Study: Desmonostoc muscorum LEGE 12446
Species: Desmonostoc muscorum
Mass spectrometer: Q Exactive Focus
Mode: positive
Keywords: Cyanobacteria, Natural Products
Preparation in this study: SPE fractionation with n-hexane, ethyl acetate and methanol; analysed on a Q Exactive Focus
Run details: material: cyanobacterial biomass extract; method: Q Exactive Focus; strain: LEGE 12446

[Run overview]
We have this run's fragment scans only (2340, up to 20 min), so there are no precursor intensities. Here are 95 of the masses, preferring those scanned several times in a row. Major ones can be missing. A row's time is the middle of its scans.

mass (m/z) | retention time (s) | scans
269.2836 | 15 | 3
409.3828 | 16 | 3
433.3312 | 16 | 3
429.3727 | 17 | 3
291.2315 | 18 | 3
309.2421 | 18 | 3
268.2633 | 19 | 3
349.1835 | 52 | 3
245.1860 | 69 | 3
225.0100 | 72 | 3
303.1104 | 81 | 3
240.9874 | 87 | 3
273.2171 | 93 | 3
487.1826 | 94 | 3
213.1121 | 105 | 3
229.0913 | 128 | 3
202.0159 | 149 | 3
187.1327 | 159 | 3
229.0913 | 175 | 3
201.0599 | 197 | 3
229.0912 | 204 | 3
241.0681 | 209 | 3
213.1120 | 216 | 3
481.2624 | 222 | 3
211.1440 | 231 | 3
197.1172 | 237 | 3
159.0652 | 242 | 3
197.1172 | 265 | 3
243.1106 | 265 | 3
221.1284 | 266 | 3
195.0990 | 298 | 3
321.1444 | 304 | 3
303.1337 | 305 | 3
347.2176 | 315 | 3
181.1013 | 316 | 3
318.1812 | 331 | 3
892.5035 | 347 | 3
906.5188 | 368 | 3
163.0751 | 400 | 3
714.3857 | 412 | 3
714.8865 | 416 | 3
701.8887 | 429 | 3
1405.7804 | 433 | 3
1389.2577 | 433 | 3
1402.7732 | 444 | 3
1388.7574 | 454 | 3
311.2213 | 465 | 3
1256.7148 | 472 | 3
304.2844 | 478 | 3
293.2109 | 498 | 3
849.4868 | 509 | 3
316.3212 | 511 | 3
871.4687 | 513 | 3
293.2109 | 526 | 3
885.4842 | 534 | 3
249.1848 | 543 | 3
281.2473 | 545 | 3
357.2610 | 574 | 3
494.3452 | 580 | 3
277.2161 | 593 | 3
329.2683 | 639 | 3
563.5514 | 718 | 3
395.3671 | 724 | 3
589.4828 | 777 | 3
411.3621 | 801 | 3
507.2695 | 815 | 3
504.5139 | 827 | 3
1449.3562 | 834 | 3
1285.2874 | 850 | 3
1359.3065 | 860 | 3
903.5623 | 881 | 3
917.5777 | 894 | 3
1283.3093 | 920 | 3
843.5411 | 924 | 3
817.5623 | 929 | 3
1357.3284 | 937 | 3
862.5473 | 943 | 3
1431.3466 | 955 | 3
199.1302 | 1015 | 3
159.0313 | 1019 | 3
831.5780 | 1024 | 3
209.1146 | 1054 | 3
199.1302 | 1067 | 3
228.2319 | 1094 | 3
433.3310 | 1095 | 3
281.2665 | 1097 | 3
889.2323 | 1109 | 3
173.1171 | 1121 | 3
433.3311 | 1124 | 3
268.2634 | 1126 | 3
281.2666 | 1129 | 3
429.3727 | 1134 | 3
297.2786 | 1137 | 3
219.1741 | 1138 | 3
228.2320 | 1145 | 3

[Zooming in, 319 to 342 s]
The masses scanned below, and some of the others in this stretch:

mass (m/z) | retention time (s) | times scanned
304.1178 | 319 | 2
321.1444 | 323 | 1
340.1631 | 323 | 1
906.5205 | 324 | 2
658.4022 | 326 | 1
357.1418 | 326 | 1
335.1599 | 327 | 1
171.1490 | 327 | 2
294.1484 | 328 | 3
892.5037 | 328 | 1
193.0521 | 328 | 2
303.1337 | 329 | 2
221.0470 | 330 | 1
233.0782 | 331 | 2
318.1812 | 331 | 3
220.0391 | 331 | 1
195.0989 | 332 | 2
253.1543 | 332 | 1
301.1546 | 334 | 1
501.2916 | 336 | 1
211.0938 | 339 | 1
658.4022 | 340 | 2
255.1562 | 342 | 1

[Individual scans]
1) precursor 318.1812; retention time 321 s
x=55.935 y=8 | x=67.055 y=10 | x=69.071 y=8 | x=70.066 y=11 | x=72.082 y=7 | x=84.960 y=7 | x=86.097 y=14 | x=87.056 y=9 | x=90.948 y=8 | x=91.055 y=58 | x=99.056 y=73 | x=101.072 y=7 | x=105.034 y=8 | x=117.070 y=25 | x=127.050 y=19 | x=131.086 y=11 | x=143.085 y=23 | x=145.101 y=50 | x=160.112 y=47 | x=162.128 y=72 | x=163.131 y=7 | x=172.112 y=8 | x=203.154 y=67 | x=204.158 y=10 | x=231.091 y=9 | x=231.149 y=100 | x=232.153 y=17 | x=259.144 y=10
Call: Small ions: 117.070 C9H9+, 101.072 C4H9N2O+, 99.056 C4H7N2O+, 91.055 C7H7+, 87.056 C3H7N2O+, 86.097 C5H12N+, 72.082 C4H10N+, 70.066 C4H8N+, 69.071 C5H9+. Possible markers: 91.055 (benzyl or tropylium).

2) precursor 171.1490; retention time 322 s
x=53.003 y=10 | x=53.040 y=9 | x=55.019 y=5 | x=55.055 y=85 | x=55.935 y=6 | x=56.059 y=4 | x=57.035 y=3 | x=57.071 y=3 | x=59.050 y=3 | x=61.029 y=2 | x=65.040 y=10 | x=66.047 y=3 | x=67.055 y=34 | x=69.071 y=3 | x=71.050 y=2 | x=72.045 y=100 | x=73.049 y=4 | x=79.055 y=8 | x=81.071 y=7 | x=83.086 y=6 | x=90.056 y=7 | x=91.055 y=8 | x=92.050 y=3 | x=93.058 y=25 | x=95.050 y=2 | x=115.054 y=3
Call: C9H19N2O+; most likely C9H18N2O as [M+H]+. No structure assigned. Confidence 0.86.
Annotated peaks:
- 93.058: C6H7N+•
- 91.055: C7H7+
- 83.086: C6H11+
- 81.071: C6H9+
- 79.055: C6H7+
- 72.045: C3H6NO+
- 67.055: C5H7+
- 65.040: C5H5+
- 55.055: C4H7+
- 55.019: C3H3O+
- 53.040: C4H5+
- 53.003: C3HO+

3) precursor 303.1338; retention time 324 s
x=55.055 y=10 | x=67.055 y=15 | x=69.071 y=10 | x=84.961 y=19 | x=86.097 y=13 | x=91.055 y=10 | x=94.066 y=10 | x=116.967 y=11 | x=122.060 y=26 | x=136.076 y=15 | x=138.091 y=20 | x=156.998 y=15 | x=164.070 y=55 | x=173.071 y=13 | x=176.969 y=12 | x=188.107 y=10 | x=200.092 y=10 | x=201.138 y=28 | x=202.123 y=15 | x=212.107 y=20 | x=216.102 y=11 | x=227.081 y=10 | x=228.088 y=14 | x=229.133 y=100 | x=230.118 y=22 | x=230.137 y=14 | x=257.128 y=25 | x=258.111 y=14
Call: Ion formula probably C16H19N2O4+.

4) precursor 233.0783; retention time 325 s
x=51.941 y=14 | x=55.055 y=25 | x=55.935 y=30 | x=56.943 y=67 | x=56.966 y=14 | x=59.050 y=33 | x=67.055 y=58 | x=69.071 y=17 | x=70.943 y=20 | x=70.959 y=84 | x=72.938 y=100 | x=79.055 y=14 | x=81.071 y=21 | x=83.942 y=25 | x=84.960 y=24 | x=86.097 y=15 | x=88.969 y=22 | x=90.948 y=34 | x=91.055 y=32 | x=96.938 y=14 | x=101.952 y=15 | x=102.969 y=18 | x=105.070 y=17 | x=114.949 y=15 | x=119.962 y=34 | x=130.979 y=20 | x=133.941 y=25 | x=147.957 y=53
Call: Small ions: 105.070 C8H9+, 91.055 C7H7+, 81.071 C6H9+, 79.055 C6H7+, 69.071 C5H9+, 67.055 C5H7+. Possible markers: 91.055 (benzyl or tropylium).

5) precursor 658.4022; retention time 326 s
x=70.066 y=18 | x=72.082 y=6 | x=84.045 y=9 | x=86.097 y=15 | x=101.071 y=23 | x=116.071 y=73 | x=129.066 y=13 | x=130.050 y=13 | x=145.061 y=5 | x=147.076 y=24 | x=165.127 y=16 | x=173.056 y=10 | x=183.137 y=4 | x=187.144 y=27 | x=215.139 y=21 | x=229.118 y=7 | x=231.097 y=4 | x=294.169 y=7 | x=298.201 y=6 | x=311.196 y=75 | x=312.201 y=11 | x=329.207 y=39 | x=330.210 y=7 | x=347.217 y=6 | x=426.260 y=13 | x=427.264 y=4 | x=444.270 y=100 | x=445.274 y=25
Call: Small ions: 116.071 C5H10NO2+, 101.071 C4H9N2O+, 86.097 C5H12N+, 84.045 C4H6NO+, 72.082 C4H10N+, 70.066 C4H8N+. Possible markers: 86.097 (leucine or isoleucine immonium), 70.066 (proline immonium).

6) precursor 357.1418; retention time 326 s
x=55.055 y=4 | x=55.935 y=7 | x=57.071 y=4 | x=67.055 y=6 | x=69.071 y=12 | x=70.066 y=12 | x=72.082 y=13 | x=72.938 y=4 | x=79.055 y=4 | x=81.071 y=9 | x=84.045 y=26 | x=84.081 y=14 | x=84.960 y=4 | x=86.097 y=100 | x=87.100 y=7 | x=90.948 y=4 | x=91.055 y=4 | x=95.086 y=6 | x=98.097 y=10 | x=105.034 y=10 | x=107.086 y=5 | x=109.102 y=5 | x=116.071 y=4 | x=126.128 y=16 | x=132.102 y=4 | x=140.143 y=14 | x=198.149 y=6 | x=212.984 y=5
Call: C17H22N2NaO5+; most likely C17H22N2O5 as [M+Na]+. No structure assigned. Another ion of the same compound would help confirm this. Confidence 0.88.
Annotated peaks:
- 132.102: C6H14NO2+
- 126.128: C8H16N+
- 116.071: C5H10NO2+
- 109.102: C8H13+
- 107.086: C8H11+
- 105.034: C7H5O+
- 98.097: C6H12N+
- 95.086: C7H11+
- 91.055: C7H7+
- 86.097: C5H12N+
- 84.081: C5H10N+
- 84.045: C4H6NO+
- 81.071: C6H9+
- 79.055: C6H7+
- 72.082: C4H10N+
- 70.066: C4H8N+
- 69.071: C5H9+
- 67.055: C5H7+
- 57.071: C4H9+
- 55.055: C4H7+

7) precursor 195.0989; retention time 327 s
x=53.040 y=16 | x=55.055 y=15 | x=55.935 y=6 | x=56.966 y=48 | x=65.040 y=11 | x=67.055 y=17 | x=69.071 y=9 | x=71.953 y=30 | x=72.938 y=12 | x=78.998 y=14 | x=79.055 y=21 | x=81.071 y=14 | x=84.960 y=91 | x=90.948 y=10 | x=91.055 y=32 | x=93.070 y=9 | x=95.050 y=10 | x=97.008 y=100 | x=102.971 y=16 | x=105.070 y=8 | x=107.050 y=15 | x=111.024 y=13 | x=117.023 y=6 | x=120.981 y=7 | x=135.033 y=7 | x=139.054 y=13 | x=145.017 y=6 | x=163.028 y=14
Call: C9H16NaO3+; most likely C9H16O3 as [M+Na]+. No structure assigned. Much of the strong signal is not assigned to this ion.

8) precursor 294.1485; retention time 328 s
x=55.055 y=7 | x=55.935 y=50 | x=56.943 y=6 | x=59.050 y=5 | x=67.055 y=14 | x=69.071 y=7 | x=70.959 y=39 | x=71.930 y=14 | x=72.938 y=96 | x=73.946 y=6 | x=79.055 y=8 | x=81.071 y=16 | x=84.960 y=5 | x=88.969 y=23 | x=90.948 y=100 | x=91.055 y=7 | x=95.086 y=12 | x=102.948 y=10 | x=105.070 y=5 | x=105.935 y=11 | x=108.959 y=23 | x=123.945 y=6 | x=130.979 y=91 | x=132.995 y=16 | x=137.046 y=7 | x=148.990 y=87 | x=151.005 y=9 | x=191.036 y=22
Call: Reads as iron adduct ion (FeC13H29NONa+). Confidence 0.71.

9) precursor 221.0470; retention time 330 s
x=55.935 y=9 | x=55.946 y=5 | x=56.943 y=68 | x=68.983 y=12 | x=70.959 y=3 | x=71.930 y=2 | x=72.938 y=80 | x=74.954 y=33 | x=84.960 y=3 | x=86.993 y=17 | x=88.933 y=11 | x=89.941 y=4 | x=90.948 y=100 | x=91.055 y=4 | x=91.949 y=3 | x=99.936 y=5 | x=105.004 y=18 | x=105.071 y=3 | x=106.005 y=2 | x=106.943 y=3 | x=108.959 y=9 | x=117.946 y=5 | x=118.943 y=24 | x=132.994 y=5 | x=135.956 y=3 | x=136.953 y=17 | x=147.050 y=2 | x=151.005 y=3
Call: Likely inorganic or metal-containing ion. Confidence 0.80.

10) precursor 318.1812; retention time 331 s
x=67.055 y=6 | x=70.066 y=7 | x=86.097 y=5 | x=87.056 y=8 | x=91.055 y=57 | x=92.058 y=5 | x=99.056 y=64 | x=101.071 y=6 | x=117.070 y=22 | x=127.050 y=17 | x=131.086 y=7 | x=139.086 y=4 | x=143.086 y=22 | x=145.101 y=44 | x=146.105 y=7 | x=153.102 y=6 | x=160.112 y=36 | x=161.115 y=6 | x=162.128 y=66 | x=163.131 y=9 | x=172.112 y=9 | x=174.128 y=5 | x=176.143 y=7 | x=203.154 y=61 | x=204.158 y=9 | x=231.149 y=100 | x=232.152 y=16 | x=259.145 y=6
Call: Ion formula probably C17H24N3O3+. Another ion of the same compound would help confirm this.

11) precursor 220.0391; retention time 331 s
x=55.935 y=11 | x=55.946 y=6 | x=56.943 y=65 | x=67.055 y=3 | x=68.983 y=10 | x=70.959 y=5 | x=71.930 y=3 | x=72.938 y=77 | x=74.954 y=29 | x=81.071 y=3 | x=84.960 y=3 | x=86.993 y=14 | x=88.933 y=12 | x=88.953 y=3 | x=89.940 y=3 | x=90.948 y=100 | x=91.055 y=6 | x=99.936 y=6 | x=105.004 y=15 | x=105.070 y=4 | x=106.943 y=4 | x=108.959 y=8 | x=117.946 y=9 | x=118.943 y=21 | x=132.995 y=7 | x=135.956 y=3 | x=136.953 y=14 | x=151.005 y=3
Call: Likely inorganic or metal-containing ion. Confidence 0.80.

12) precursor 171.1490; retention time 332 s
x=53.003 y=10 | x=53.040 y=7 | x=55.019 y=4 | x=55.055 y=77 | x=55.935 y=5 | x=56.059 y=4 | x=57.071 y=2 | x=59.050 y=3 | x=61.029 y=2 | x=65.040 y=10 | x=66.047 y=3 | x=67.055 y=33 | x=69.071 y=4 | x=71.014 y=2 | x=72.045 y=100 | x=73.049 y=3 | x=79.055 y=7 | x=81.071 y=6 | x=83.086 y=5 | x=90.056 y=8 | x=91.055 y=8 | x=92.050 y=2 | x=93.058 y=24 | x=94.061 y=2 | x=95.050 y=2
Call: C9H19N2O+; most likely C9H18N2O as [M+H]+. No structure assigned. Confidence 0.83.
Annotated peaks:
- 93.058: C6H7N+•
- 91.055: C7H7+
- 83.086: C6H11+
- 81.071: C6H9+
- 79.055: C6H7+
- 72.045: C3H6NO+
- 67.055: C5H7+
- 65.040: C5H5+
- 55.055: C4H7+
- 55.019: C3H3O+
- 53.040: C4H5+
- 53.003: C3HO+

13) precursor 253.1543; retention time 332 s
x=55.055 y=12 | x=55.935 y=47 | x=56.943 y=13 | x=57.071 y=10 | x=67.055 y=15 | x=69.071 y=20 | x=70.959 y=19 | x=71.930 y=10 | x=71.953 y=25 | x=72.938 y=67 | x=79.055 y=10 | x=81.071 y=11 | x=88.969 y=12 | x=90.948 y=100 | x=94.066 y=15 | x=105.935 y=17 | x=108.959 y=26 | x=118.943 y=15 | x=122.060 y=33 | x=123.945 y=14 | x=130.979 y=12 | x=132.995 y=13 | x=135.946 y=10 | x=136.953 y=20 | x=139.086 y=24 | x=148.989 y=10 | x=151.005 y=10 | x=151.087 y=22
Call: Small ions: 94.066 C6H8N+, 81.071 C6H9+, 79.055 C6H7+, 69.071 C5H9+, 67.055 C5H7+.

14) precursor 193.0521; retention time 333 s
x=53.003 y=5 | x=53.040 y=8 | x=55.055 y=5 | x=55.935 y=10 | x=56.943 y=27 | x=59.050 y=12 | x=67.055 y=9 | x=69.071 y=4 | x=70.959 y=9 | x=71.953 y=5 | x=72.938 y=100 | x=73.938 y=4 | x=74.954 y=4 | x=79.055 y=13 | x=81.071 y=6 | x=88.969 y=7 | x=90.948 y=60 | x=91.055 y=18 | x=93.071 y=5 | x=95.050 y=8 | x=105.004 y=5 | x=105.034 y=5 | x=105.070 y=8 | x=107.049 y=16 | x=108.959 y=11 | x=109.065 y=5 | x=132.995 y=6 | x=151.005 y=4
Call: Reads as iron adduct ion (FeC6H17O3+). Confidence 0.95.

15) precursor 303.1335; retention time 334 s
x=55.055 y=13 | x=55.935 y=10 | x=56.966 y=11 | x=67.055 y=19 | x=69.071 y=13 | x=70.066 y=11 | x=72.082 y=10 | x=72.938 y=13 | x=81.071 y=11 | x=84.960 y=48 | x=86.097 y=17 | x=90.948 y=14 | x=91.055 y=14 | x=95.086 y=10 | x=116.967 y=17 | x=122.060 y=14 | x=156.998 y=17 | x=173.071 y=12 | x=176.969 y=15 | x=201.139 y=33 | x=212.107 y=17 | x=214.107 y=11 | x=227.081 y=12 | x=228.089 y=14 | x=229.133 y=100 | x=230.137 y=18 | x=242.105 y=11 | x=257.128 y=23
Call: Small ions: 95.086 C7H11+, 91.055 C7H7+, 86.097 C5H12N+, 81.071 C6H9+, 70.066 C4H8N+. Possible markers: 86.097 (leucine or isoleucine immonium).

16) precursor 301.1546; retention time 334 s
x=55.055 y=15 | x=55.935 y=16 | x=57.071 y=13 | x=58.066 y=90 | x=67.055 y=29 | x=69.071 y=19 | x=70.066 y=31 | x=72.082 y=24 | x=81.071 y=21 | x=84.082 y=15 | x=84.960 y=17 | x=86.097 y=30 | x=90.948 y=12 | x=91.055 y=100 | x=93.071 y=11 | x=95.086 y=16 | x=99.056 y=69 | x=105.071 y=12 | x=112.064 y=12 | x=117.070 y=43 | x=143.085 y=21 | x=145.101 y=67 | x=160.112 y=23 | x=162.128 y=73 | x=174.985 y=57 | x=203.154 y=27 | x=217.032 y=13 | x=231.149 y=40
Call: Ion formula probably C17H21N2O3+. Confidence 0.80.
Annotated peaks:
- 203.154: C13H19N2+
- 145.101: C11H13+
- 117.070: C9H9+
- 105.071: C8H9+
- 99.056: C4H7N2O+
- 95.086: C7H11+
- 93.071: C7H9+
- 91.055: C7H7+
- 86.097: C5H12N+
- 84.082: C5H10N+
- 81.071: C6H9+
- 72.082: C4H10N+
- 70.066: C4H8N+
- 69.071: C5H9+
- 67.055: C5H7+
- 58.066: C3H8N+
- 57.071: C4H9+
- 55.055: C4H7+

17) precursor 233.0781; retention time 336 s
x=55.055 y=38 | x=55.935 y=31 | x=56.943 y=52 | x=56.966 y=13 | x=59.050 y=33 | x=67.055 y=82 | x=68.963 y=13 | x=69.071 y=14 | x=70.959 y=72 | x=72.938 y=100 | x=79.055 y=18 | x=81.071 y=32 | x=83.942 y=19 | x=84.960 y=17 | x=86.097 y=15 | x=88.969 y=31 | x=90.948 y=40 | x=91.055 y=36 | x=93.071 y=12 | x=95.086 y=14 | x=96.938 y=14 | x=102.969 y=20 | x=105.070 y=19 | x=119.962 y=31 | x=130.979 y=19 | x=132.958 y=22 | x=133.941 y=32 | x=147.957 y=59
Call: Small ions: 105.070 C8H9+, 95.086 C7H11+, 93.071 C7H9+, 91.055 C7H7+, 81.071 C6H9+, 79.055 C6H7+, 69.071 C5H9+. Possible markers: 91.055 (benzyl or tropylium).

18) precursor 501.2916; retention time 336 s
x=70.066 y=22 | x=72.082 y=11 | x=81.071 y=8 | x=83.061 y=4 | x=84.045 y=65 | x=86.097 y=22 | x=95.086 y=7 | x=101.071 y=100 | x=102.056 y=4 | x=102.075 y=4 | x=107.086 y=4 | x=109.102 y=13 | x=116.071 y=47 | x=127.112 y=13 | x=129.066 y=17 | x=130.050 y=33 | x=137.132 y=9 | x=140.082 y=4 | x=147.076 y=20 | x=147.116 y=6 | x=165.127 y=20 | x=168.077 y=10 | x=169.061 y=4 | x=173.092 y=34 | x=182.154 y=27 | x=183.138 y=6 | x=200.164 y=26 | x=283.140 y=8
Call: Small ions: 116.071 C5H10NO2+, 109.102 C8H13+, 101.071 C4H9N2O+, 95.086 C7H11+, 86.097 C5H12N+, 84.045 C4H6NO+, 81.071 C6H9+, 72.082 C4H10N+, 70.066 C4H8N+. Possible markers: 86.097 (leucine or isoleucine immonium), 84.045 (glutamate or glutamine fragment), 70.066 (proline immonium).

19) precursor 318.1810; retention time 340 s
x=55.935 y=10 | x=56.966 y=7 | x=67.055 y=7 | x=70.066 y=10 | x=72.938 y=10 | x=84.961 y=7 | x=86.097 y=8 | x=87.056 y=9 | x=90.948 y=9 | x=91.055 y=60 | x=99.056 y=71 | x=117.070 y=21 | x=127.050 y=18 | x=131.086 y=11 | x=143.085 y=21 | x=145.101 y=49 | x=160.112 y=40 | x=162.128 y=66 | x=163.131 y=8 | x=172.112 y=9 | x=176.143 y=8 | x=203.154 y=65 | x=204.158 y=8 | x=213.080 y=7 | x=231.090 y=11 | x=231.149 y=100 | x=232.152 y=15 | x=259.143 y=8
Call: Small ions: 117.070 C9H9+, 99.056 C4H7N2O+, 91.055 C7H7+, 87.056 C3H7N2O+, 86.097 C5H12N+. Possible markers: 91.055 (benzyl or tropylium).

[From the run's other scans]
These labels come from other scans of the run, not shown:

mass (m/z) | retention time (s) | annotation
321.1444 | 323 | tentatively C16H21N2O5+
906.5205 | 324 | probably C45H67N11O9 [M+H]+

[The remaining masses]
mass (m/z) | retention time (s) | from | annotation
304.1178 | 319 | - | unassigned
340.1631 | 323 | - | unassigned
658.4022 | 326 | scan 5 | unassigned
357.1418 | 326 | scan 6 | probably C17H22N2O5 [M+Na]+
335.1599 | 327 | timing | probably [M+H]+ of the molecule that gives 357.1418 (C17H22N2O5)
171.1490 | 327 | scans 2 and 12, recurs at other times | probably C9H18N2O [M+H]+ (perhaps background, or a peak's tail)
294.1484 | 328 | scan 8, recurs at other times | probably an iron adduct ion (perhaps background, or a peak's tail)
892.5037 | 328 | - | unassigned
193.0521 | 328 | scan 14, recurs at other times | probably an iron adduct ion (perhaps background, or a peak's tail)
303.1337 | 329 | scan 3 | tentatively C16H19N2O4+
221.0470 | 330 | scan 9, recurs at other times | probably an inorganic or metal-containing ion (perhaps background, or a peak's tail)
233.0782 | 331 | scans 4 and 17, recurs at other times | unassigned (perhaps background, or a peak's tail)
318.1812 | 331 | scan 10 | tentatively C17H24N3O3+
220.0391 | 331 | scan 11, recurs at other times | probably an inorganic or metal-containing ion (perhaps background, or a peak's tail)
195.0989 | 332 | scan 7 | probably C9H16O3 [M+Na]+ (the spectrum may be mixed)
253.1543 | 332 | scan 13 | unassigned
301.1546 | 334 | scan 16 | tentatively C17H21N2O3+
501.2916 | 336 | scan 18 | unassigned
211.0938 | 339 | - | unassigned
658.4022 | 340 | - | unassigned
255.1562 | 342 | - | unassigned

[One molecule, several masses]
- At 326 s, 2 masses probably come from one molecule, C17H22N2O5: 357.1418 [M+Na]+ and 335.1599 [M+H]+.